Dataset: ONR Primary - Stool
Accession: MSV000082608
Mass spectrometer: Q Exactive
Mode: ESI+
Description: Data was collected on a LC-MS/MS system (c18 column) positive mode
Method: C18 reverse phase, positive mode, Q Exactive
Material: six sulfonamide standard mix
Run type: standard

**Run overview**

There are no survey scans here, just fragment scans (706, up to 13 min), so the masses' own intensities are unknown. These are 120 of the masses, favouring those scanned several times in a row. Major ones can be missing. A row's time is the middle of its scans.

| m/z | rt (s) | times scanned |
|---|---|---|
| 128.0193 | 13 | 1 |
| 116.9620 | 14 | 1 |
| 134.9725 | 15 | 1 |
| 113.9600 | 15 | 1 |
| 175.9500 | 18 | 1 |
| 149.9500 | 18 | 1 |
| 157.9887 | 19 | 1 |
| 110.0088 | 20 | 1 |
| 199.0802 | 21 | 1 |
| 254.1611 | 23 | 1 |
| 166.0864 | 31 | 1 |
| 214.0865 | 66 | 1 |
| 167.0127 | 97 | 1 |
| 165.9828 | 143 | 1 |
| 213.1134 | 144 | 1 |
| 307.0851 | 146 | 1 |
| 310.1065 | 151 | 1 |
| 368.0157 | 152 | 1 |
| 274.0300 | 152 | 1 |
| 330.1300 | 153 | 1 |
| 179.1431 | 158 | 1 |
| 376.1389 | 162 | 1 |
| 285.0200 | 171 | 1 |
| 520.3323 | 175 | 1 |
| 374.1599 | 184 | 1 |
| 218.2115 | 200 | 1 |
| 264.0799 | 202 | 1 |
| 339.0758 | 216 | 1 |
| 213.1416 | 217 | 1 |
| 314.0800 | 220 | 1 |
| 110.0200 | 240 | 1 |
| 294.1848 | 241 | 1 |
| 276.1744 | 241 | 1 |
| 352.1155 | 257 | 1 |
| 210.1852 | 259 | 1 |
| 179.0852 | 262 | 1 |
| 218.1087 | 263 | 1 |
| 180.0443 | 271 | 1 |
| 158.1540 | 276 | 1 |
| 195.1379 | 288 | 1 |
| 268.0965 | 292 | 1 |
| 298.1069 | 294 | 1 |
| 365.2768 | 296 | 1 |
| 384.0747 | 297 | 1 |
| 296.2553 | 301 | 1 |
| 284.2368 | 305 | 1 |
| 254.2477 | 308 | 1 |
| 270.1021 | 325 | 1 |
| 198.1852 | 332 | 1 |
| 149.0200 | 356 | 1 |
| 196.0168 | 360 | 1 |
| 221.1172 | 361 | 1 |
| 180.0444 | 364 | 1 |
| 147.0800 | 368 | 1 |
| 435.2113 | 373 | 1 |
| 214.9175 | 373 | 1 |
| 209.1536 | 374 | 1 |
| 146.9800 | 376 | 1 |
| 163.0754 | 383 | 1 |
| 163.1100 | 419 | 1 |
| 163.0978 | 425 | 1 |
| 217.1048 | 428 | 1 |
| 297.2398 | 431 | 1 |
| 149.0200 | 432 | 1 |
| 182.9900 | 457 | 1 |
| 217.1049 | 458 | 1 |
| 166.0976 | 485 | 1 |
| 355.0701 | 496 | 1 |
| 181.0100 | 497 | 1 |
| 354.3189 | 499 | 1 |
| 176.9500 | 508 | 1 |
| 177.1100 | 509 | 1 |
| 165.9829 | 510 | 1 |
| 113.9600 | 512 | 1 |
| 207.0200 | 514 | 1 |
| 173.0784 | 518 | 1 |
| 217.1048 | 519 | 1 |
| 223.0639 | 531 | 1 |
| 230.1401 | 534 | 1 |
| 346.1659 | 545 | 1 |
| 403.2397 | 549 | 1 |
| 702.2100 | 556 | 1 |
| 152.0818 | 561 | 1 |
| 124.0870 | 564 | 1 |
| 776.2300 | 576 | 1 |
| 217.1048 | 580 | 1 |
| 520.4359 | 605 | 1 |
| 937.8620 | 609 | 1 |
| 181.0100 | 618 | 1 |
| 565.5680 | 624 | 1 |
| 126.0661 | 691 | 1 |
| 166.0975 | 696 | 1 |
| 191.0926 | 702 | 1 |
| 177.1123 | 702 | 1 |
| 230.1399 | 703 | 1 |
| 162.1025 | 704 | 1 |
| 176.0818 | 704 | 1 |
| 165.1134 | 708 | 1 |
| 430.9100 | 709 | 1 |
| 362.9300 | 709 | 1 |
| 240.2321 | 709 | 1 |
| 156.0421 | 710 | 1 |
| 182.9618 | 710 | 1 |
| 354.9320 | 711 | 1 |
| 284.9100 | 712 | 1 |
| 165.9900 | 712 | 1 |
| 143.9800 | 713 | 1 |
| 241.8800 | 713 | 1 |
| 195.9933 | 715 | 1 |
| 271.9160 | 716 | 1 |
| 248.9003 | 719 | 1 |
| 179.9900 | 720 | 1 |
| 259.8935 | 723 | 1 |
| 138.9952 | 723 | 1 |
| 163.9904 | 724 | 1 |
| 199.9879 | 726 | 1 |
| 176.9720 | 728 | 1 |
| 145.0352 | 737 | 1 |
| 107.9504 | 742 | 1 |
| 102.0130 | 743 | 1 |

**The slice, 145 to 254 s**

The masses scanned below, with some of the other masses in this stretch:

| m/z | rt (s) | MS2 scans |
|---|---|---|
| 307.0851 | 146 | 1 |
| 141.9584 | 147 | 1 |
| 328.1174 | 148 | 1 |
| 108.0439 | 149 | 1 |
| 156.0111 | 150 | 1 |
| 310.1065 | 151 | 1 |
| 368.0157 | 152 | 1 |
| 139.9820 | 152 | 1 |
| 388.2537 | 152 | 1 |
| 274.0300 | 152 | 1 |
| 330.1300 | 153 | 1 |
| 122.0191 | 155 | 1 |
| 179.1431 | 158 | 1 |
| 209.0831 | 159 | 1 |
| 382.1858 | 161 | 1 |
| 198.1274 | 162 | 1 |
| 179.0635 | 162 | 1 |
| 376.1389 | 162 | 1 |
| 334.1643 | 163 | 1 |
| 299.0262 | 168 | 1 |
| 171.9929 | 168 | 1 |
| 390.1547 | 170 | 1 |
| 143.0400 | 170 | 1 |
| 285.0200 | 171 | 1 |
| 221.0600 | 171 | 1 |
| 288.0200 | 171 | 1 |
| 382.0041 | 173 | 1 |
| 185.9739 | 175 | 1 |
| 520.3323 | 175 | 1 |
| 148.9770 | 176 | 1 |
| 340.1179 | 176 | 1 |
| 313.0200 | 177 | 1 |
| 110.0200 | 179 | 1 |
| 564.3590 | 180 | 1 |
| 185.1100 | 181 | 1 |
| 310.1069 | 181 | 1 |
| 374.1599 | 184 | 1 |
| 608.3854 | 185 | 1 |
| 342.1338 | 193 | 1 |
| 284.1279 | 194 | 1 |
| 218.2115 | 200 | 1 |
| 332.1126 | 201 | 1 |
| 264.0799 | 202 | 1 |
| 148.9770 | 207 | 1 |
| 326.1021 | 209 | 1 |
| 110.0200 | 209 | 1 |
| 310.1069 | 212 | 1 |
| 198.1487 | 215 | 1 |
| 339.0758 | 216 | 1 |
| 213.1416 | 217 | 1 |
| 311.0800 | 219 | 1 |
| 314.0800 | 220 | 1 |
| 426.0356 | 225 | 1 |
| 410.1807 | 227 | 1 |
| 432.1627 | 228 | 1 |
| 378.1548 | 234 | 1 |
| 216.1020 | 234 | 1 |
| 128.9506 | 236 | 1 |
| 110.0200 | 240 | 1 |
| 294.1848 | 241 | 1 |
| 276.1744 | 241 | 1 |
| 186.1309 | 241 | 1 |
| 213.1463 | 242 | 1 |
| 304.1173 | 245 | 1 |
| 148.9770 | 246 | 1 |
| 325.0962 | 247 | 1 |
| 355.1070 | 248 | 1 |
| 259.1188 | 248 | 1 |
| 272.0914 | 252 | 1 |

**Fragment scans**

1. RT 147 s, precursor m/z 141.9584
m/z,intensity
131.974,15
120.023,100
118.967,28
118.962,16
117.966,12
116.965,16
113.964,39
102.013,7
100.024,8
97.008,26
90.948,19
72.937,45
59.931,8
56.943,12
Likely inorganic or metal-containing ion. Estimated probability 0.80.

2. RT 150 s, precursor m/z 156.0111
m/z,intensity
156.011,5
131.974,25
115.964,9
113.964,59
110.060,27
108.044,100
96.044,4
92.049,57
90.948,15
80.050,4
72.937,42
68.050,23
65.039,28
Ion C6H6NO2S+, likely [M+H]+ of C6H5NO2S; structure open. Estimated probability 0.85.
Assigned peaks:
  65.039 C5H5+ loss of CHNO2S
  68.050 C4H6N+ loss of C2O2S
  80.050 C5H6N+ loss of CO2S
  92.049 C6H6N+ loss of O2S
  96.044 C5H6NO+ loss of COS
  108.044 C6H6NO+ loss of OS
  113.964 C3NO2S+ loss of C3H6
  156.011 C6H6NO2S+ (precursor)

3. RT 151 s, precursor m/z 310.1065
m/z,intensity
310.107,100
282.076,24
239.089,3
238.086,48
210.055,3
Ion formula probably C18H16NO4+. Estimated probability 0.58.
Assigned peaks:
  210.055 C13H8NO2+
  238.086 C15H12NO2+ loss of C3H4O2
  282.076 C16H12NO4+ loss of C2H4
  310.107 C18H16NO4+ (precursor)

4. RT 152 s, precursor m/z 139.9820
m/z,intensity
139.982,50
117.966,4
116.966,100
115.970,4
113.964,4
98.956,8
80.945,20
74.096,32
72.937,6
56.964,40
Likely inorganic or metal-containing ion. Estimated probability 0.80.

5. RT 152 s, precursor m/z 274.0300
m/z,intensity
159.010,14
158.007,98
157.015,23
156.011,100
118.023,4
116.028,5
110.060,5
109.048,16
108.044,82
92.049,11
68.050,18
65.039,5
Not annotated.

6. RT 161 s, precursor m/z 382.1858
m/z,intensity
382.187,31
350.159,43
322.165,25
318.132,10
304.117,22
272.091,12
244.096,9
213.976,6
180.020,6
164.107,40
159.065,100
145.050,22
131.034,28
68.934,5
Ranked ion formulas (unconfirmed): C19H28NO7+, score 0.85. Assuming C19H28NO7+: peaks explained: 350.159 C18H24NO6+, 322.165 C17H24NO5+, 318.132 C17H20NO5+, 304.117 C16H18NO5+, 164.107 C10H14NO+, 159.065 C7H11O4+, 145.050 C6H9O4+, 131.034 C5H7O4+. Neutral losses: CH4O to 350.159, C2H4O2 to 322.165.

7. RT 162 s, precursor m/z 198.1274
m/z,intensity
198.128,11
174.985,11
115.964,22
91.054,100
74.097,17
Ion formula probably C14H16N+. A better scan would help confirm this. Estimated probability 0.90.
Assigned peaks:
  91.054 C7H7+
  198.128 C14H16N+ (precursor)

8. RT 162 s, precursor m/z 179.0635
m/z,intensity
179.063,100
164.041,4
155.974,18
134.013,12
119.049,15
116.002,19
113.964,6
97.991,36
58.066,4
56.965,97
Likely inorganic or metal-containing ion. A better scan would help confirm this. Estimated probability 0.78.

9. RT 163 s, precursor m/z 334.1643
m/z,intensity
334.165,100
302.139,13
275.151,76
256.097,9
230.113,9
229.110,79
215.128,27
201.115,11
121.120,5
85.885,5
Ion formula probably C18H24NO5+. Estimated probability 0.70.
Assigned peaks:
  201.115 C13H15NO+•
  215.128 C11H19O4+
  229.110 C14H15NO2+•
  256.097 C15H14NO3+
  275.151 C16H21NO3+•
  302.139 C17H20NO4+ loss of CH4O
  334.165 C18H24NO5+ (precursor)

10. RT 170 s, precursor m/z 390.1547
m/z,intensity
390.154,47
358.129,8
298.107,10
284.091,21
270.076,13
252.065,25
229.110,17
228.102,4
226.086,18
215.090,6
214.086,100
Ion C20H24NO7+, likely [M+H]+ of C20H23NO7; structure open. Estimated probability 0.75.
Assigned peaks:
  214.086 C13H12NO2+
  226.086 C14H12NO2+
  228.102 C14H14NO2+
  229.110 C14H15NO2+•
  270.076 C15H12NO4+
  284.091 C16H14NO4+
  298.107 C17H16NO4+ loss of C3H8O3
  358.129 C19H20NO6+ loss of CH4O
  390.154 C20H24NO7+ (precursor)

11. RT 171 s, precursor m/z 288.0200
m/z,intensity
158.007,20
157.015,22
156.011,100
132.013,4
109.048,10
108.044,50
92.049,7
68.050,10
Tentatively Cc1onc(NS(=O)(=O)c2ccc(N)cc2)c1Cl (C10H10ClN3O3S, [M+H]+). Estimated probability 0.67.
Ranked candidates for C10H10ClN3O3S [M+H]+:
  Cc1onc(NS(=O)(=O)c2ccc(N)cc2)c1Cl: 0.67
  something else: 0.33
Assigned peaks:
  68.050 C4H6N+
  92.049 C6H6N+
  108.044 C6H6NO+
  156.011 C6H6NO2S+

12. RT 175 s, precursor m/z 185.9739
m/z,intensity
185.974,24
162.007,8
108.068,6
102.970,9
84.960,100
Likely inorganic or metal-containing ion. Estimated probability 0.80.

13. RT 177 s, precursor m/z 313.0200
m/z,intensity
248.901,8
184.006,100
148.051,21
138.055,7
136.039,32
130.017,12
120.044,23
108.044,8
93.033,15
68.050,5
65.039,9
No annotation.

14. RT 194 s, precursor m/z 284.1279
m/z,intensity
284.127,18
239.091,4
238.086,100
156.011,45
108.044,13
Ion C17H18NO3+, likely [M+H]+ of C17H17NO3; structure open. Estimated probability 0.77.
Assigned peaks:
  108.044 C6H6NO+
  238.086 C15H12NO2+ loss of C2H6O
  284.127 C17H18NO3+ (precursor)

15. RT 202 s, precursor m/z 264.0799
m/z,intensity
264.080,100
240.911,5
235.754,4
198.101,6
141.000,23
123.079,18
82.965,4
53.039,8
[M+H]+ of C12H13N3O2S, probably N-(4,6-dimethylpyrimidin-2-yl)benzenesulfonamide, Cc1cc(C)nc(NS(=O)(=O)c2ccccc2)n1. Estimated probability 0.72. Class: Benzene and substituted derivatives.
Ranked candidates for C12H13N3O2S [M+H]+:
  N-(4,6-dimethylpyrimidin-2-yl)benzenesulfonamide, Cc1cc(C)nc(NS(=O)(=O)c2ccccc2)n1: 0.72
  something else: 0.28
Assigned peaks:
  53.039 C4H5+
  123.079 C6H9N3+•
  141.000 C6H5O2S+
  264.080 C12H14N3O2S+ (precursor)

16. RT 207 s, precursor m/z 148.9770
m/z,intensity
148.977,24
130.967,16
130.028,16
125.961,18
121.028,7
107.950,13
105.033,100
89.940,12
Likely iron adduct ion: FeC2H7NO3+. Estimated probability 0.97.

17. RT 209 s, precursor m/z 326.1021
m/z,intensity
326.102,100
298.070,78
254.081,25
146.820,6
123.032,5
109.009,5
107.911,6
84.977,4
Ion formula probably C18H16NO5+. Estimated probability 0.51.
Ranked candidates for C18H17NO6 [M+H-H2O]+:
  CCOC(=O)C1=C(N)Oc2c(oc(CO)cc2=O)C1c1ccccc1: 0.12
  something else: 0.88
Assigned peaks:
  254.081 C15H12NO3+ loss of C3H4O2
  298.070 C16H12NO5+ loss of C2H4
  326.102 C18H16NO5+ (precursor)

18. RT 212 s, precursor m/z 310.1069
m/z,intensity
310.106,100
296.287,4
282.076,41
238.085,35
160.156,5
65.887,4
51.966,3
Ion C18H16NO4+, likely [M+H]+ of C18H15NO4; structure open. Estimated probability 0.81.
Ranked candidates for C18H15NO4 [M+H]+:
  ethyl 4-(1,3-dioxo-4H-isoquinolin-2-yl)benzoate, CCOC(=O)c1ccc(N2C(=O)Cc3ccccc3C2=O)cc1: 0.46
  ethyl 2-(4-hydroxyphenyl)-4-oxoquinoline-1-carboxylate, CCOC(=O)n1c(-c2ccc(O)cc2)cc(=O)c2ccccc21: 0.09
  something else: 0.45
Assigned peaks:
  238.085 C15H12NO2+ loss of C3H4O2
  282.076 C16H12NO4+ loss of C2H4
  310.106 C18H16NO4+ (precursor)

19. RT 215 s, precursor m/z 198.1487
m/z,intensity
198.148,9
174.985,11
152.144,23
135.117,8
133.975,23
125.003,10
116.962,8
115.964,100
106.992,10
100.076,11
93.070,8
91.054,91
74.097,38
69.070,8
Composition C11H20NO2+; not identified further. Estimated probability 0.99. Class: Benzene and substituted derivatives.
Assigned peaks:
  69.070 C5H9+
  91.054 C7H7+
  93.070 C7H9+
  135.117 C10H15+ loss of CH5NO2
  152.144 C10H18N+ loss of CH2O2
  198.148 C11H20NO2+ (precursor)

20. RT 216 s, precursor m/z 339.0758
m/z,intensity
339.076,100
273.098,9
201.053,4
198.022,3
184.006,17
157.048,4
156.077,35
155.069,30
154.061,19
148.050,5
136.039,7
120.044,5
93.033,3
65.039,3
Ion C13H15N4O5S+, likely [M+H]+ of C13H14N4O5S; structure open. Estimated probability 1.00. Class: Benzene and substituted derivatives.
Ranked candidates for C13H14N4O5S [M+H]+:
  COc1cc(NS(=O)(=O)c2ccc(NC=O)cc2)nc(OC)n1: 0.49
  COc1cc(OC)nc(NS(=O)(=O)c2ccc(NC=O)cc2)n1 (in silico): 0.06
  something else: 0.45
Assigned peaks:
  65.039 C5H5+
  93.033 C6H5O+
  120.044 C7H6NO+
  136.039 C7H6NO2+
  148.050 C7H6N3O+
  154.061 C6H8N3O2+
  155.069 C6H9N3O2+•
  156.077 C6H10N3O2+
  157.048 C5H7N3O3+•
  184.006 C7H6NO3S+
  198.022 C8H8NO3S+
  273.098 C13H13N4O3+ loss of H2O2S
  339.076 C13H15N4O5S+ (precursor)

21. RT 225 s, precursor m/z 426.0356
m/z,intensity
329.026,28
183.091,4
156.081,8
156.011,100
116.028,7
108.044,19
Ion C15H16N5O4S3+, likely [M+H]+ of C15H15N5O4S3; structure open. Estimated probability 0.99. Class: Benzene and substituted derivatives.
Ranked candidates for C15H15N5O4S3 [M+H]+:
  Cc1nnc(NS(=O)(=O)c2ccc(NS(=O)(=O)c3ccc(N)cc3)cc2)s1 (in silico): 0.22
  something else: 0.78
Assigned peaks:
  108.044 C6H6NO+
  116.028 C3H6N3S+
  156.011 C6H6NO2S+
  156.081 C11H10N+
  329.026 C10H11N5O4S2+•

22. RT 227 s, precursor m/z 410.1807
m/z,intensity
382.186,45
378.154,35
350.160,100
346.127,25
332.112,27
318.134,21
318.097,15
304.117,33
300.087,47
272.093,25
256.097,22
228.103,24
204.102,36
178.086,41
Ion C20H28NO8+, likely [M+H]+ of C20H27NO8; structure open. Estimated probability 0.84.
Assigned peaks:
  178.086 C10H12NO2+
  204.102 C12H14NO2+
  304.117 C16H18NO5+
  318.134 C17H20NO5+ loss of C3H8O3
  332.112 C17H18NO6+
  346.127 C18H20NO6+
  350.160 C18H24NO6+ loss of C2H4O2
  378.154 C19H24NO7+ loss of CH4O
  382.186 C19H28NO7+ loss of CO

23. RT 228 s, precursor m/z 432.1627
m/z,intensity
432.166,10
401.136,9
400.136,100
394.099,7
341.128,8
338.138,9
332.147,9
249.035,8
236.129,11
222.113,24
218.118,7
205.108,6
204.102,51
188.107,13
Appears at about the same time as scan 22, and together they fit one molecule, C20H27NO8, as [M+H]+ there and [M+Na]+ here. The ion is then C20H27NNaO8+.
Assigned peaks:
  188.107 C12H14NO+
  204.102 C12H14NO2+
  218.118 C13H16NO2+
  222.113 C12H16NO3+
  236.129 C13H18NO3+
  332.147 C16H23NNaO5+
  338.138 C20H20NO4+
  400.136 C19H23NNaO7+ loss of CH4O
  432.166 C20H27NNaO8+ (precursor)

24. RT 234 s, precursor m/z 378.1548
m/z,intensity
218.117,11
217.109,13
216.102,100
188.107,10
Composition C19H24NO7+; not identified further. Estimated probability 0.98.
Assigned peaks:
  188.107 C12H14NO+
  216.102 C13H14NO2+
  217.109 C13H15NO2+•
  218.117 C13H16NO2+

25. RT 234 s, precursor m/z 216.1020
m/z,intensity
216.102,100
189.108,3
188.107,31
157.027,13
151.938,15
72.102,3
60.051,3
Ion C13H14NO2+, likely [M+H]+ of C13H13NO2; structure open. Estimated probability 0.74.
Assigned peaks:
  188.107 C12H14NO+ loss of CO
  216.102 C13H14NO2+ (precursor)

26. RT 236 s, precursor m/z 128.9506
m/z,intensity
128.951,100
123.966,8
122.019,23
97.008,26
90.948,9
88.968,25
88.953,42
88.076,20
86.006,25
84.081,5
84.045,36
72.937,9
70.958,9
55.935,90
Likely inorganic or metal-containing ion. Estimated probability 0.80.

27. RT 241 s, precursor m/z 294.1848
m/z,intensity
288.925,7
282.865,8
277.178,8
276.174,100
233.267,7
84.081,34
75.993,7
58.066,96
Tentatively E-10-Hydroxyamitriptyline, CN(C)CCC=C1c2ccccc2CC(O)c2ccccc21 (C20H23NO, [M+H]+). Estimated probability 0.69. Class: Dibenzocycloheptenes.
Ranked candidates for C20H23NO [M+H]+:
  E-10-Hydroxyamitriptyline, CN(C)CCC=C1c2ccccc2CC(O)c2ccccc21: 0.69
  CN(C)CCCC1(O)c2ccccc2C=Cc2ccccc21: 0.07
  something else: 0.24
Assigned peaks:
  58.066 C3H8N+
  84.081 C5H10N+
  276.174 C20H22N+ loss of H2O

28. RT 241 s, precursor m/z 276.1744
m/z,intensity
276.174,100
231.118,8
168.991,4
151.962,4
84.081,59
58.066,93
Comes out with scan 27, and together they fit one molecule, C20H23NO, as [M+H]+ there and [M+H-H2O]+ here. Without that clue: Tentatively cyclobenzaprine, CN(C)CCC=C1c2ccccc2C=Cc2ccccc21 (C20H21N, [M+H]+). Estimated probability 0.54. Class: Dibenzocycloheptenes.
Ranked candidates:
  cyclobenzaprine, CN(C)CCC=C1c2ccccc2C=Cc2ccccc21 as [M+H]+: 0.54
  E-10-Hydroxyamitriptyline, CN(C)CCC=C1c2ccccc2CC(O)c2ccccc21 as [M+H-H2O]+: 0.12
  something else: 0.34
Assigned peaks:
  58.066 C3H8N+
  84.081 C5H10N+
  276.174 C20H22N+ (precursor)

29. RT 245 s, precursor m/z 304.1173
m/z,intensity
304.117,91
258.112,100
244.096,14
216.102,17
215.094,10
Ion C16H18NO5+, likely [M+H]+ of C16H17NO5; structure open. Estimated probability 0.90.
Assigned peaks:
  216.102 C13H14NO2+ loss of C3H4O3
  244.096 C14H14NO3+ loss of C2H4O2
  258.112 C15H16NO3+ loss of CH2O2
  304.117 C16H18NO5+ (precursor)

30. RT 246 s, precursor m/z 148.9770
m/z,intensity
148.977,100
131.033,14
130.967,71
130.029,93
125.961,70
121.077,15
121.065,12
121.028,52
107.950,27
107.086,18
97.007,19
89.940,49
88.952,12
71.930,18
Likely inorganic or metal-containing ion. Estimated probability 0.80.

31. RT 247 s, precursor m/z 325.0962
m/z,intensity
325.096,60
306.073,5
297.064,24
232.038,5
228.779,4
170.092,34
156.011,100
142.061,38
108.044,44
Ion C13H17N4O4S+, likely [M+H]+ of C13H16N4O4S; structure open. Estimated probability 0.99. Class: Benzene and substituted derivatives.
Ranked candidates for C13H16N4O4S [M+H]+:
  CCOc1nc(NS(=O)(=O)c2ccc(N)cc2)cc(OC)n1 (in silico): 0.09
  CCOc1cc(NS(=O)(=O)c2ccc(N)cc2)nc(OC)n1 (in silico): 0.05
  CCOc1cc(OC)nc(NS(=O)(=O)c2ccc(N)cc2)n1 (in silico): 0.03
  something else: 0.83
Assigned peaks:
  108.044 C6H6NO+
  142.061 C5H8N3O2+
  156.011 C6H6NO2S+
  170.092 C7H12N3O2+
  232.038 C7H10N3O4S+ loss of C6H7N
  297.064 C11H13N4O4S+ loss of C2H4
  325.096 C13H17N4O4S+ (precursor)

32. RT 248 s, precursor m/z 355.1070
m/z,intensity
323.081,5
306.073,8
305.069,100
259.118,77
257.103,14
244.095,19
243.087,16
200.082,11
Ion C14H19N4O5S+, likely [M+H]+ of C14H18N4O5S; structure open. Estimated probability 0.97.
Assigned peaks:
  200.082 C11H10N3O+
  243.087 C12H11N4O2+
  244.095 C12H12N4O2+•
  257.103 C13H13N4O2+
  259.118 C13H15N4O2+ loss of CH4O3S
  305.069 C13H13N4O3S+
  323.081 C13H15N4O4S+ loss of CH4O

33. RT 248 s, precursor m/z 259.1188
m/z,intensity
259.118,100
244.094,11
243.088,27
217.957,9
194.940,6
Ion formula probably C13H15N4O2+. Estimated probability 0.62.
Assigned peaks:
  243.088 C12H11N4O2+ loss of CH4
  259.118 C13H15N4O2+ (precursor)

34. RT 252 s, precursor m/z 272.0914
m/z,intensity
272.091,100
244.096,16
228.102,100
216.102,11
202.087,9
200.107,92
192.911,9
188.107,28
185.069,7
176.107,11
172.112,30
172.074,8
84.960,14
Composition C15H14NO4+; not identified further. Estimated probability 0.99.
Assigned peaks:
  172.112 C12H14N+ loss of C3O4
  188.107 C12H14NO+ loss of C3O3
  200.107 C13H14NO+ loss of C2O3
  216.102 C13H14NO2+ loss of C2O2
  228.102 C14H14NO2+ loss of CO2
  244.096 C14H14NO3+ loss of CO
  272.091 C15H14NO4+ (precursor)

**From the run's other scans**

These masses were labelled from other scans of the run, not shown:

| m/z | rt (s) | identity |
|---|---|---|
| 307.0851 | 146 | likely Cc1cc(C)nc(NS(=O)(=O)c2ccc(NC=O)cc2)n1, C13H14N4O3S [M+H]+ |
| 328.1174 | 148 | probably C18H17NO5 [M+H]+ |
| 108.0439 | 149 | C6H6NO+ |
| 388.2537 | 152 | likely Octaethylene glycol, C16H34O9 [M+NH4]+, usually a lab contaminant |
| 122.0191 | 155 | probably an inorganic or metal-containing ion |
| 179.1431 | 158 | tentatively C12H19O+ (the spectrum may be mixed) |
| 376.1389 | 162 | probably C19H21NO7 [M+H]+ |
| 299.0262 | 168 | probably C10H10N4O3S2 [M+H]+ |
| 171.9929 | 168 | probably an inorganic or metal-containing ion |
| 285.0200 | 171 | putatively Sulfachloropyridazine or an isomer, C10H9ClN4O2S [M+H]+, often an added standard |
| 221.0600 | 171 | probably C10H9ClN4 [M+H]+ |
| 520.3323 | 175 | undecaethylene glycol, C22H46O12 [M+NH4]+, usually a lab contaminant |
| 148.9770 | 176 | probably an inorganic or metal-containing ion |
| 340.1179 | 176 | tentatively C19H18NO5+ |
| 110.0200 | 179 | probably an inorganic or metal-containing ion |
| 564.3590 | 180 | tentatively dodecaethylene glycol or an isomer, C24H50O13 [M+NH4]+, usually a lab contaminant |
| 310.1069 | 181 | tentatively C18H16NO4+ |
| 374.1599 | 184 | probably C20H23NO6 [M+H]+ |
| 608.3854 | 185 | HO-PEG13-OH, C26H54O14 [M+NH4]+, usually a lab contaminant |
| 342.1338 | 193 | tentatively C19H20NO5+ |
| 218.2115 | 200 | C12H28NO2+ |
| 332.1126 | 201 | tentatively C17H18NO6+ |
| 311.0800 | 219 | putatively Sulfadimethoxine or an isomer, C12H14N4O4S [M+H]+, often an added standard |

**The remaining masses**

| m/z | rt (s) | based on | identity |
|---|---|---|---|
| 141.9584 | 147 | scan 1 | probably an inorganic or metal-containing ion |
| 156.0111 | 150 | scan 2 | probably C6H5NO2S [M+H]+ |
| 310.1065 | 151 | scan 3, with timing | probably [M+H-H2O]+ of the molecule that gives 328.1174 (C18H17NO5) |
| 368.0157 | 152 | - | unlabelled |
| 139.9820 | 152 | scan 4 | probably an inorganic or metal-containing ion |
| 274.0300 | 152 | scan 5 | unlabelled |
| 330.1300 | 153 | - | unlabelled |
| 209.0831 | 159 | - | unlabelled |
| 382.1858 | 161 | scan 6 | unlabelled |
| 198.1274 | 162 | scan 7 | tentatively C14H16N+ |
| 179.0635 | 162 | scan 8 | probably an inorganic or metal-containing ion |
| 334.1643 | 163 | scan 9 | tentatively C18H24NO5+ |
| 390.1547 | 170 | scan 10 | probably C20H23NO7 [M+H]+ |
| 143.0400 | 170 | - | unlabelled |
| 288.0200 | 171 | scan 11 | tentatively Cc1onc(NS(=O)(=O)c2ccc(N)cc2)c1Cl, C10H10ClN3O3S [M+H]+, often an added standard |
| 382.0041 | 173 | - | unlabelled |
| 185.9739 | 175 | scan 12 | probably an inorganic or metal-containing ion |
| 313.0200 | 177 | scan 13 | unlabelled |
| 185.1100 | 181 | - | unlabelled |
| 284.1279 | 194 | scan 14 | probably C17H17NO3 [M+H]+ |
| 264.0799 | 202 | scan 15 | likely N-(4,6-dimethylpyrimidin-2-yl)benzenesulfonamide, C12H13N3O2S [M+H]+, often an added standard |
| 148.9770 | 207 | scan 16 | probably an iron adduct ion |
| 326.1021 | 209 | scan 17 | tentatively C18H16NO5+ |
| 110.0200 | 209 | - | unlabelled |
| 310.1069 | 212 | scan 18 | probably C18H15NO4 [M+H]+ |
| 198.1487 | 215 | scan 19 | C11H20NO2+ |
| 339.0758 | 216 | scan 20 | probably C13H14N4O5S [M+H]+ |
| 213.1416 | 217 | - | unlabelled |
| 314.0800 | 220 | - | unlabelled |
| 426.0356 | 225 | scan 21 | probably C15H15N5O4S3 [M+H]+ |
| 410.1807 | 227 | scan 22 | probably C20H27NO8 [M+H]+ |
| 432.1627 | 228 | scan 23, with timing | probably [M+Na]+ of the molecule that gives 410.1807 (C20H27NO8) |
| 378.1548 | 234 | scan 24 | C19H24NO7+ |
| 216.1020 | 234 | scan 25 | probably C13H13NO2 [M+H]+ |
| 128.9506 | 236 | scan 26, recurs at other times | probably an inorganic or metal-containing ion (perhaps background, or a peak's tail) |
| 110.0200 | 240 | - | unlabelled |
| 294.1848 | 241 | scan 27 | tentatively E-10-Hydroxyamitriptyline, C20H23NO [M+H]+ |
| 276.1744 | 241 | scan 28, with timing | tentatively cyclobenzaprine, C20H21N [M+H]+, though it may just be [M+H-H2O]+ of the molecule that gives 294.1848 (tentatively E-10-Hydroxyamitriptyline) |
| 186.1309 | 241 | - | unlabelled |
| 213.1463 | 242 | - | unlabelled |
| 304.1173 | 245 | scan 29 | probably C16H17NO5 [M+H]+ |
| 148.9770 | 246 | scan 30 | probably an inorganic or metal-containing ion |
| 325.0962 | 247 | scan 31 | probably C13H16N4O4S [M+H]+ |
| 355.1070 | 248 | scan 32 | probably C14H18N4O5S [M+H]+ |
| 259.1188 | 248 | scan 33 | tentatively C13H15N4O2+ |
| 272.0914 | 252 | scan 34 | C15H14NO4+ |

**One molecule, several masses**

- At 148 s, 2 masses probably come from one molecule, C18H17NO5: 328.1174 [M+H]+ and 310.1065 [M+H-H2O]+.
- At 227 s, 2 masses probably come from one molecule, C20H27NO8: 410.1807 [M+H]+ and 432.1627 [M+Na]+.